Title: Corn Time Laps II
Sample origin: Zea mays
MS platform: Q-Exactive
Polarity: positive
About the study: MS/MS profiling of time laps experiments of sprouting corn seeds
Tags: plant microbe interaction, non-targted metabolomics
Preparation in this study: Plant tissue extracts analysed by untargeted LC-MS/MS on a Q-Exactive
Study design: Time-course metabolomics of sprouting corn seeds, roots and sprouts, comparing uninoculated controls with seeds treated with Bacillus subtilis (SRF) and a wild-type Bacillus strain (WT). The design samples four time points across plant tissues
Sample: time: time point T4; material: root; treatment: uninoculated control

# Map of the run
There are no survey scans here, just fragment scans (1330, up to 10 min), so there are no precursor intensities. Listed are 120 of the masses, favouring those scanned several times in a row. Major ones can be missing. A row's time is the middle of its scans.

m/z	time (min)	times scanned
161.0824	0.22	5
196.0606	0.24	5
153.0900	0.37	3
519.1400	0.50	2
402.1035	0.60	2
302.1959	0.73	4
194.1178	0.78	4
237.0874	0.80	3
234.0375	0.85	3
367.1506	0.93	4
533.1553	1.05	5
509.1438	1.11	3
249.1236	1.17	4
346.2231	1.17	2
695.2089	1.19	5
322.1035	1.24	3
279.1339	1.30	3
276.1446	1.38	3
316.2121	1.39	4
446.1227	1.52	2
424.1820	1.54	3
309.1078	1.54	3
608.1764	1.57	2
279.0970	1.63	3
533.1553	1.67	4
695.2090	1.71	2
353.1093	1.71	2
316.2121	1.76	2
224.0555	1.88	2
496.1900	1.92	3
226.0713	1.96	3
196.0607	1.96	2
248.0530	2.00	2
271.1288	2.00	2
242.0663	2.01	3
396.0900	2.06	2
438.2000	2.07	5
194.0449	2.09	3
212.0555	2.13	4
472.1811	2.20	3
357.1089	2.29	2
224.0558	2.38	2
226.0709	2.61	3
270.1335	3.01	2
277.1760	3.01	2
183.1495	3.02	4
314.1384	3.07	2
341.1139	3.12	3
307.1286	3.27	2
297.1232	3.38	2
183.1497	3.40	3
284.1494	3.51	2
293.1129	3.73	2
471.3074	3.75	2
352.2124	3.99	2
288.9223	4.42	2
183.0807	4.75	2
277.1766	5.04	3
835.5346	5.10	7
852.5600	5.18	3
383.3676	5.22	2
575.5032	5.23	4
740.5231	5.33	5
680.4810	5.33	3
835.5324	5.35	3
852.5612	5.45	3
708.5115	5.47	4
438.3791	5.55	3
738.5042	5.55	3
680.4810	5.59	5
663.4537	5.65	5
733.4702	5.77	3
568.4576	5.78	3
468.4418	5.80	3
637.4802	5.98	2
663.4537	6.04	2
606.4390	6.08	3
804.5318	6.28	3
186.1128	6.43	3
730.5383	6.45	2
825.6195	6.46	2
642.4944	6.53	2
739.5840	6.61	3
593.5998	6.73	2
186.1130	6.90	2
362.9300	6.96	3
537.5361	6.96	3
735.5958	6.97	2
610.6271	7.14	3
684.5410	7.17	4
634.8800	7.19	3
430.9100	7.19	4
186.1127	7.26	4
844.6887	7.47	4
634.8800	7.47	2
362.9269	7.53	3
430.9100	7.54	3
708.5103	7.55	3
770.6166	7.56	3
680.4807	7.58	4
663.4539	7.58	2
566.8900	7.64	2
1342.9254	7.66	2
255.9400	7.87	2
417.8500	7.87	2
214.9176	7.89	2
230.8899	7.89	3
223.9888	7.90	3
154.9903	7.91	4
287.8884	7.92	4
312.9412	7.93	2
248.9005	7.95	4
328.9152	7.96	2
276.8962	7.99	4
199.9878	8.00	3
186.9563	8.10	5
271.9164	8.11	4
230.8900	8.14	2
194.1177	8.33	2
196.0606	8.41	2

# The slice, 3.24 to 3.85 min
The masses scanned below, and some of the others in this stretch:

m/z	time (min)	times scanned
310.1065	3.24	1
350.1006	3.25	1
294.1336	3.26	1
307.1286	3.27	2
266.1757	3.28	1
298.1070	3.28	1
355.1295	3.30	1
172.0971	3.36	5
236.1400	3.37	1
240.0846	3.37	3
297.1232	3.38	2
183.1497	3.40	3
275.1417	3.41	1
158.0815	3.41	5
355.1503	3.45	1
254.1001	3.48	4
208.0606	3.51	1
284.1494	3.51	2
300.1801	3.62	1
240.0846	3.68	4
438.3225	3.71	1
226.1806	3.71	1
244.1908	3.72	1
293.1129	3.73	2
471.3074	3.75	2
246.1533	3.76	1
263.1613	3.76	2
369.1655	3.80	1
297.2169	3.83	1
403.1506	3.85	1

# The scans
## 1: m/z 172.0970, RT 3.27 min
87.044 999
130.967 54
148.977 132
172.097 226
Ion formula probably C8H14NO3+. Possibly formed in the source.
Peak formulas, by exact mass:
- 87.044 = C4H7O2+ (loss of C4H7NO)
- 172.097 = C8H14NO3+ precursor

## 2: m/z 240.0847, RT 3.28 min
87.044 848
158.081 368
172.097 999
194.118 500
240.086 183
Low-mass fragments fit 172.097 C8H14NO3+, 158.081 C7H12NO3+, 87.044 C4H7O2+.

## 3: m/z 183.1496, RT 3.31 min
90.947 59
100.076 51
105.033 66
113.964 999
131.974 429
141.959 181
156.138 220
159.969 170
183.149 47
The ion is C10H19N2O+. This scan alone may not settle the call. Some main peaks are unassigned, so the spectrum may be mixed.

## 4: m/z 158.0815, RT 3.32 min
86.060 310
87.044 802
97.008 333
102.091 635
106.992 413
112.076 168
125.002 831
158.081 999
Ion formula probably C7H12NO3+.
Peak formulas, by exact mass:
- 86.060 = C4H8NO+ (loss of C3H4O2)
- 87.044 = C4H7O2+ (loss of C3H5NO)
- 102.091 = C5H12NO+ (loss of C2O2)
- 112.076 = C6H10NO+ (loss of CH2O2)
- 158.081 = C7H12NO3+ precursor

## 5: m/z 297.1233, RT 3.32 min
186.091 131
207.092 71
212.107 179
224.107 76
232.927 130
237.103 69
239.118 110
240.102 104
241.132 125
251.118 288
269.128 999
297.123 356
Ion C17H17N2O3+, likely [M+H]+ of C17H16N2O3; structure open.
Peak formulas, by exact mass:
- 186.091 = C12H12NO+ (loss of C5H5NO2)
- 207.092 = C14H11N2+ (loss of C3H6O3)
- 212.107 = C14H14NO+ (loss of C3H3NO2)
- 224.107 = C15H14NO+ (loss of C2H3NO2)
- 237.103 = C15H13N2O+ (loss of C2H4O2)
- 239.118 = C15H15N2O+ (loss of C2H2O2)
- 240.102 = C15H14NO2+ (loss of C2H3NO)
- 251.118 = C16H15N2O+ (loss of CH2O2)
- 269.128 = C16H17N2O2+ (loss of CO)
- 297.123 = C17H17N2O3+ precursor

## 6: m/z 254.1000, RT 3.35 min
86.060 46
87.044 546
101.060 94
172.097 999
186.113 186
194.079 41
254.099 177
Tentatively 2-[acetyl(2-acetyloxyethyl)amino]ethyl acetate, CC(=O)OCCN(CCOC(C)=O)C(C)=O (C10H17NO5, [M+Na]+).
Chance of each structure for C10H17NO5 [M+Na]+:
- 65% 2-[acetyl(2-acetyloxyethyl)amino]ethyl acetate, CC(=O)OCCN(CCOC(C)=O)C(C)=O
- 35% something else
Peak formulas, by exact mass:
- 86.060 = C4H8NO+ (loss of C6H9NaO4)
- 87.044 = C4H7O2+ (loss of C6H10NNaO3)
- 101.060 = C5H9O2+ (loss of C5H8NNaO3)
- 172.097 = C8H14NO3+ (loss of C2H3NaO2)
- 186.113 = C9H16NO3+ (loss of CHNaO2)
- 194.079 = C8H13NNaO3+ (loss of C2H4O2)
- 254.099 = C10H17NNaO5+ precursor

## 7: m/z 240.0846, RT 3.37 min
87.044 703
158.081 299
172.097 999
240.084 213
Low-mass fragments fit 172.097 C8H14NO3+, 158.081 C7H12NO3+, 87.044 C4H7O2+. Formula candidates: C9H15NNaO5+, score 0.19.

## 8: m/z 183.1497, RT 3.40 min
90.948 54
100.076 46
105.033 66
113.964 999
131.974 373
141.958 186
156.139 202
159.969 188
The ion is C10H19N2O+. This scan alone may not settle the call. Some main peaks are unassigned, so the spectrum may be mixed.

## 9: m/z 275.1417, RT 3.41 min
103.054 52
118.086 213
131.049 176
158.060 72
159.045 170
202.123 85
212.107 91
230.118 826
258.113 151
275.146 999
Low-mass fragments fit 118.086 C5H12NO2+, 103.054 C8H7+.

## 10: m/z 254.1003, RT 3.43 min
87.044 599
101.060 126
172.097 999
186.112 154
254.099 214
Tentatively 2-[acetyl(2-acetyloxyethyl)amino]ethyl acetate, CC(=O)OCCN(CCOC(C)=O)C(C)=O (C10H17NO5, [M+Na]+). Class: Carboxylic acids and derivatives.
Chance of each structure for C10H17NO5 [M+Na]+:
- 65% 2-[acetyl(2-acetyloxyethyl)amino]ethyl acetate, CC(=O)OCCN(CCOC(C)=O)C(C)=O
- 35% something else
Peak formulas, by exact mass:
- 87.044 = C4H7O2+ (loss of C6H10NNaO3)
- 101.060 = C5H9O2+ (loss of C5H8NNaO3)
- 172.097 = C8H14NO3+ (loss of C2H3NaO2)
- 186.112 = C9H16NO3+ (loss of CHNaO2)
- 254.099 = C10H17NNaO5+ precursor

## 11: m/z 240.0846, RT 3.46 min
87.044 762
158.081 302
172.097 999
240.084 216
Low-mass fragments fit 172.097 C8H14NO3+, 87.044 C4H7O2+. Formula candidates: C9H15NNaO5+, score 0.19.

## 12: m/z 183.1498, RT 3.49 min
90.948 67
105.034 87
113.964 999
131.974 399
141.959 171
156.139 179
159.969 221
The ion is C10H19N2O+. This scan alone may not settle the call. Some main peaks are unassigned, so the spectrum may be mixed.

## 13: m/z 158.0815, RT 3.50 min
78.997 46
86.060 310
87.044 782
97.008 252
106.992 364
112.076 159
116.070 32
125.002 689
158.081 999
Ion formula probably C7H12NO3+.

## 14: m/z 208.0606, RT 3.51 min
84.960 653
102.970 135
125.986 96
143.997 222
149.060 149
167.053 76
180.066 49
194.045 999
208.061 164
Likely calcium adduct ion: CaC4H14N3O4+.

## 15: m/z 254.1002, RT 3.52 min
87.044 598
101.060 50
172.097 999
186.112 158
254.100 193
Tentatively 2-[acetyl(2-acetyloxyethyl)amino]ethyl acetate, CC(=O)OCCN(CCOC(C)=O)C(C)=O (C10H17NO5, [M+Na]+). Class: Carboxylic acids and derivatives.
Chance of each structure for C10H17NO5 [M+Na]+:
- 65% 2-[acetyl(2-acetyloxyethyl)amino]ethyl acetate, CC(=O)OCCN(CCOC(C)=O)C(C)=O
- 35% something else
Peak formulas, by exact mass:
- 87.044 = C4H7O2+ (loss of C6H10NNaO3)
- 101.060 = C5H9O2+ (loss of C5H8NNaO3)
- 172.097 = C8H14NO3+ (loss of C2H3NaO2)
- 186.112 = C9H16NO3+ (loss of CHNaO2)
- 254.100 = C10H17NNaO5+ precursor

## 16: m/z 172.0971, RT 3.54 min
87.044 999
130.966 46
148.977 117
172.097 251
Ion formula probably C8H14NO3+. Possibly formed in the source.
Peak formulas, by exact mass:
- 87.044 = C4H7O2+ (loss of C4H7NO)
- 172.097 = C8H14NO3+ precursor

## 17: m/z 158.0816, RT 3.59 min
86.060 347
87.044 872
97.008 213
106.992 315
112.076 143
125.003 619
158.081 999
Ion formula probably C7H12NO3+.
Peak formulas, by exact mass:
- 86.060 = C4H8NO+ (loss of C3H4O2)
- 87.044 = C4H7O2+ (loss of C3H5NO)
- 112.076 = C6H10NO+ (loss of CH2O2)
- 158.081 = C7H12NO3+ precursor

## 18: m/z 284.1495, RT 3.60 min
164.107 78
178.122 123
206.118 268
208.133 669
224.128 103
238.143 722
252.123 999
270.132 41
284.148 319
Ion C14H22NO5+, likely [M+H]+ of C14H21NO5; structure open. Class: Carboxylic acids and derivatives.
Peak formulas, by exact mass:
- 164.107 = C10H14NO+ (loss of C4H8O4)
- 178.122 = C11H16NO+ (loss of C3H6O4)
- 206.118 = C12H16NO2+ (loss of C2H6O3)
- 208.133 = C12H18NO2+ (loss of C2H4O3)
- 224.128 = C12H18NO3+ (loss of C2H4O2)
- 238.143 = C13H20NO3+ (loss of CH2O2)
- 252.123 = C13H18NO4+ (loss of CH4O)
- 284.148 = C14H22NO5+ precursor

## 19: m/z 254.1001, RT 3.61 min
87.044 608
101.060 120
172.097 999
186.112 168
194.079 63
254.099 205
Tentatively 2-[acetyl(2-acetyloxyethyl)amino]ethyl acetate, CC(=O)OCCN(CCOC(C)=O)C(C)=O (C10H17NO5, [M+Na]+). Class: Carboxylic acids and derivatives.
Chance of each structure for C10H17NO5 [M+Na]+:
- 65% 2-[acetyl(2-acetyloxyethyl)amino]ethyl acetate, CC(=O)OCCN(CCOC(C)=O)C(C)=O
- 35% something else
Peak formulas, by exact mass:
- 87.044 = C4H7O2+ (loss of C6H10NNaO3)
- 101.060 = C5H9O2+ (loss of C5H8NNaO3)
- 172.097 = C8H14NO3+ (loss of C2H3NaO2)
- 186.112 = C9H16NO3+ (loss of CHNaO2)
- 194.079 = C8H13NNaO3+ (loss of C2H4O2)
- 254.099 = C10H17NNaO5+ precursor

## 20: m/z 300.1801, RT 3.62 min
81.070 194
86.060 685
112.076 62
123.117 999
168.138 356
The ion is C15H26NO5+.
Peak formulas, by exact mass:
- 81.070 = C6H9+
- 86.060 = C4H8NO+
- 112.076 = C6H10NO+ (loss of C9H16O4)
- 123.117 = C9H15+ (loss of C6H11NO5)
- 168.138 = C10H18NO+ (loss of C5H8O4)

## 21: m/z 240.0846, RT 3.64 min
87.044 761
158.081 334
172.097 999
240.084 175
Ion C9H15NNaO5+, likely [M+Na]+ of C9H15NO5; structure open. Another ion of the same compound would help confirm this.
Peak formulas, by exact mass:
- 87.044 = C4H7O2+ (loss of C5H8NNaO3)
- 158.081 = C7H12NO3+ (loss of C2H3NaO2)
- 172.097 = C8H14NO3+ (loss of CHNaO2)
- 240.084 = C9H15NNaO5+ precursor

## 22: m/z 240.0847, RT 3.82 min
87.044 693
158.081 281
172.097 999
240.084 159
Ion C9H15NNaO5+, likely [M+Na]+ of C9H15NO5; structure open. Class: Carboxylic acids and derivatives. Another ion of the same compound would help confirm this.
Peak formulas, by exact mass:
- 87.044 = C4H7O2+ (loss of C5H8NNaO3)
- 158.081 = C7H12NO3+ (loss of C2H3NaO2)
- 172.097 = C8H14NO3+ (loss of CHNaO2)
- 240.084 = C9H15NNaO5+ precursor

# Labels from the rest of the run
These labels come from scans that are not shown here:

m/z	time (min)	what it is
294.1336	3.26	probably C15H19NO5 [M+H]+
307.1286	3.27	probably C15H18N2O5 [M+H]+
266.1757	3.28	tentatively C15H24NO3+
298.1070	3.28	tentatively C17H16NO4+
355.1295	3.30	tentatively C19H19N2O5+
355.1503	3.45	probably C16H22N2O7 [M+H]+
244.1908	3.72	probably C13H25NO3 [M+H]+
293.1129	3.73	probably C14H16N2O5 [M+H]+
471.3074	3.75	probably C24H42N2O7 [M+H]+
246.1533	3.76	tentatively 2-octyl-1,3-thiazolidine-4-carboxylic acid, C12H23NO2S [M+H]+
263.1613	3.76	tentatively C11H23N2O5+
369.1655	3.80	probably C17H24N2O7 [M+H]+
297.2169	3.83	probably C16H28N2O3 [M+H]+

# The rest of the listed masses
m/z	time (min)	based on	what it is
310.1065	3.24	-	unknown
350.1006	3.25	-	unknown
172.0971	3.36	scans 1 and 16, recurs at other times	tentatively C8H14NO3+ (perhaps background, or a peak's tail)
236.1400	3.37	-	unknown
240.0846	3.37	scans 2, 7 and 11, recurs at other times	unknown (perhaps background, or a peak's tail)
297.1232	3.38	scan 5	probably C17H16N2O3 [M+H]+
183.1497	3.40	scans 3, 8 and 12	probably C10H19N2O+ (the spectrum may be mixed)
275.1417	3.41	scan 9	unknown
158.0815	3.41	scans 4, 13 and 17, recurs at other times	tentatively C7H12NO3+ (perhaps background, or a peak's tail)
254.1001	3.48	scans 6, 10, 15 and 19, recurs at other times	tentatively 2-[acetyl(2-acetyloxyethyl)amino]ethyl acetate, C10H17NO5 [M+Na]+, usually a lab contaminant (perhaps background, or a peak's tail)
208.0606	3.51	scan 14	probably a calcium adduct ion
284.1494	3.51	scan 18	probably C14H21NO5 [M+H]+
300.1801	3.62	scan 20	C15H26NO5+
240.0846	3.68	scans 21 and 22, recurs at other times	probably C9H15NO5 [M+Na]+ (perhaps background, or a peak's tail)
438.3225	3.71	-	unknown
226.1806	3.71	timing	probably [M+H-H2O]+ of the molecule that gives 244.1908 (C13H25NO3)
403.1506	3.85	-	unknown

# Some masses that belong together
- At 3.72 min, 2 masses probably come from one molecule, C13H25NO3: 244.1908 [M+H]+ and 226.1806 [M+H-H2O]+.